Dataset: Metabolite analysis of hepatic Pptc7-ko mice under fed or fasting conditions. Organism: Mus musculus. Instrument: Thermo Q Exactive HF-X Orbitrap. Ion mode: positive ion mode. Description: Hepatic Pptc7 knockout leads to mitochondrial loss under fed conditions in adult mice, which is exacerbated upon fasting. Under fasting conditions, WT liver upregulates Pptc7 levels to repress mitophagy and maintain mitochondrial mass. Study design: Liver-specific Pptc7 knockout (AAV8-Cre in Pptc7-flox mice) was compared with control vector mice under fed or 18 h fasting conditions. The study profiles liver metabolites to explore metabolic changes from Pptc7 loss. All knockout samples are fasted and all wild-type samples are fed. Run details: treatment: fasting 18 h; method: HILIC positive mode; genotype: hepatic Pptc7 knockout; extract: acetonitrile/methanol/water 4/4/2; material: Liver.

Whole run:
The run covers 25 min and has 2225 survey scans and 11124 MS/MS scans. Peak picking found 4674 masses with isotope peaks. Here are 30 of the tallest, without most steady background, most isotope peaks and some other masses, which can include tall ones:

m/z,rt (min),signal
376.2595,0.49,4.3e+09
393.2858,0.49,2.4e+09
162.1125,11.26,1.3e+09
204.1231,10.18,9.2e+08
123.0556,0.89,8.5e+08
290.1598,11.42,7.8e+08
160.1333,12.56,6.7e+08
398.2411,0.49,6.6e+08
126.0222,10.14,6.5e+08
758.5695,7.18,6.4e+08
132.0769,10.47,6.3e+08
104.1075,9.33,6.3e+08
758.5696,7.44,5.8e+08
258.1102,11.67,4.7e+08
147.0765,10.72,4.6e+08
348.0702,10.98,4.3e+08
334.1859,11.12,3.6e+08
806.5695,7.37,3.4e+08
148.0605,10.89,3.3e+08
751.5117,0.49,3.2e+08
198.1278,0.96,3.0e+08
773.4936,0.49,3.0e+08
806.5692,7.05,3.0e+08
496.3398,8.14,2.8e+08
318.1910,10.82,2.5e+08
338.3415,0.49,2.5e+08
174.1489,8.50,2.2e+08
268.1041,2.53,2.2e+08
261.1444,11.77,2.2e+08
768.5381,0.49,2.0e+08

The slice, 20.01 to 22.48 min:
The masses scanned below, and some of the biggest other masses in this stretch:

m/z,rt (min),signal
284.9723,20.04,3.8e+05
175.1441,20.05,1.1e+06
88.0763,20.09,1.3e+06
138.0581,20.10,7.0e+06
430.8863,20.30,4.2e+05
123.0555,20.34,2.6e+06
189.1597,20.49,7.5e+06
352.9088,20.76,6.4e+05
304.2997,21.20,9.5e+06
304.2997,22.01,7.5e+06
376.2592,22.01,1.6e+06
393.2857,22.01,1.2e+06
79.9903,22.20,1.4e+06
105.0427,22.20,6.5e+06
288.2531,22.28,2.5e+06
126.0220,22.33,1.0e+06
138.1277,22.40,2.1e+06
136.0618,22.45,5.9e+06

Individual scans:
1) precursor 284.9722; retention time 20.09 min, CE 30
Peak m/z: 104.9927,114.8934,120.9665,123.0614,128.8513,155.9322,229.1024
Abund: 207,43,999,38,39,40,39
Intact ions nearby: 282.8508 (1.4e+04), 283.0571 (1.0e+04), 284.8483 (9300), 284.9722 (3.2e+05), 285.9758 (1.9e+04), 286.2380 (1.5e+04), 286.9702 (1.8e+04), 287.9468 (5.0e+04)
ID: Reads as salt cluster ion (C4H9O8PNa3+).

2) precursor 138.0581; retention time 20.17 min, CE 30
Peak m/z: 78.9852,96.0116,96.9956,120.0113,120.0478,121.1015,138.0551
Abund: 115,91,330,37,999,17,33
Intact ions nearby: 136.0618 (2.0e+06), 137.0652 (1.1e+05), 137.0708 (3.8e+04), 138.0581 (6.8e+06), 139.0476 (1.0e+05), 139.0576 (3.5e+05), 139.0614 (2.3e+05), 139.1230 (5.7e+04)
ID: Precursor loses H2O to 120.0478, C3H9N to 78.9852.

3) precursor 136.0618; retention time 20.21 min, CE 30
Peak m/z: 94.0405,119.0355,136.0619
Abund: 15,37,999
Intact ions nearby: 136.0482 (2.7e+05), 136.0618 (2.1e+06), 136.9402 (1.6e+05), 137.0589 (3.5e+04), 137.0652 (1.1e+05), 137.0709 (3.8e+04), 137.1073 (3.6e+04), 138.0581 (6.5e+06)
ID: Ion formula C5H6N5+; adduct and structure open.
Peak formulas, by exact mass:
- 136.0619 C5H6N5+ precursor
- 119.0355 C5H3N4+ (loss of NH3)
- 94.0405 C4H4N3+ (loss of CH2N2)

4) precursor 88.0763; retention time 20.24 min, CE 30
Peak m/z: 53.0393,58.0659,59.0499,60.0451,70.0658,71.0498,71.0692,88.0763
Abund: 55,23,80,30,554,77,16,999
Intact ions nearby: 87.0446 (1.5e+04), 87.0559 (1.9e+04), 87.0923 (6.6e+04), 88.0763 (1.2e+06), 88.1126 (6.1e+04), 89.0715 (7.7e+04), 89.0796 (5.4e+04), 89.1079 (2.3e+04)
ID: Ion C4H10NO+, likely [M+H]+ of C4H9NO; structure open.
Peak formulas, by exact mass:
- 88.0763 C4H10NO+ precursor
- 71.0498 C4H7O+ (loss of NH3)
- 70.0658 C4H8N+ (loss of H2O)
- 60.0451 C2H6NO+ (loss of C2H4)
- 59.0499 C3H7O+ (loss of CH3N)
- 58.0659 C3H8N+ (loss of CH2O)
- 53.0393 C4H5+ (loss of H2O + NH3)
Chance of each structure for C4H9NO [M+H]+:
- 3-aminobut-3-en-2-ol, C=C(N)C(C)O 0.12
- 1-aminobut-3-en-1-ol, C=CCC(N)O 0.04
- 2-methylazetidin-2-ol, CC1(O)CCN1 0.04
- none of these 0.80

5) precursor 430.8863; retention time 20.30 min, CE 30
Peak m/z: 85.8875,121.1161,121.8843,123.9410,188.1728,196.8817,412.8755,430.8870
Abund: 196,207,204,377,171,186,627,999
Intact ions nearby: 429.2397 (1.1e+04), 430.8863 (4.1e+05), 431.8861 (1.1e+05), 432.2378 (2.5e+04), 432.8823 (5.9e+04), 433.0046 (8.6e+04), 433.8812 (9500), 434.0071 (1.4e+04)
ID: Reads as inorganic or metal-containing ion.

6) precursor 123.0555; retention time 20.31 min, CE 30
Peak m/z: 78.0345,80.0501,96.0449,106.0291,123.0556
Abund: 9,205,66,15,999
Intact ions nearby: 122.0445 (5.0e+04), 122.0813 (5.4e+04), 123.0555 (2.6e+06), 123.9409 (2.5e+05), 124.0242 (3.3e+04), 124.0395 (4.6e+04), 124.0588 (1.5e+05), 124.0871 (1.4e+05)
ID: Tentatively Nicotinamide, NC(=O)c1cccnc1 (C6H6N2O, [M+H]+). Likely class: Pyridines and derivatives.
Peak formulas, by exact mass:
- 123.0556 C6H7N2O+ precursor
- 106.0291 C6H4NO+ (loss of NH3)
- 96.0449 C5H6NO+ (loss of HCN)
- 80.0501 C5H6N+ (loss of HNCO)
- 78.0345 C5H4N+ (loss of CH3NO)
Chance of each structure for C6H6N2O [M+H]+:
- Nicotinamide, NC(=O)c1cccnc1 0.65
- none of these 0.35

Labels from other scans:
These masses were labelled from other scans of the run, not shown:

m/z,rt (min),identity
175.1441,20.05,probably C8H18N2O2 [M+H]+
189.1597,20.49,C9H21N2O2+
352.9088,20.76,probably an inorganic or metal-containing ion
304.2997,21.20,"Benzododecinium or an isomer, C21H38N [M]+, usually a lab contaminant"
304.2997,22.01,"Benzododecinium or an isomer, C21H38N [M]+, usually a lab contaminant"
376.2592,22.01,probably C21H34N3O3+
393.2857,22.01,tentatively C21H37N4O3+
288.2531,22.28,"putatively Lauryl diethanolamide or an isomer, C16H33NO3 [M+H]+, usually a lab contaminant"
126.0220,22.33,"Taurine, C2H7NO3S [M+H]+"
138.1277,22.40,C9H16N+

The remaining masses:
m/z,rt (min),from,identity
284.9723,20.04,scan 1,probably a salt cluster ion
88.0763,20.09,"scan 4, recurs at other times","probably C4H9NO [M+H]+ (perhaps background, or a peak's tail)"
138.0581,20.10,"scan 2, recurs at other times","unknown (perhaps background, or a peak's tail)"
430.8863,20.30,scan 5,probably an inorganic or metal-containing ion
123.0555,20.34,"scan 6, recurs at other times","tentatively Nicotinamide, C6H6N2O [M+H]+ (perhaps background, or a peak's tail)"
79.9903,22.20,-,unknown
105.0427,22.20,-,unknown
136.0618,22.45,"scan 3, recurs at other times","C5H6N5+ (perhaps background, or a peak's tail)"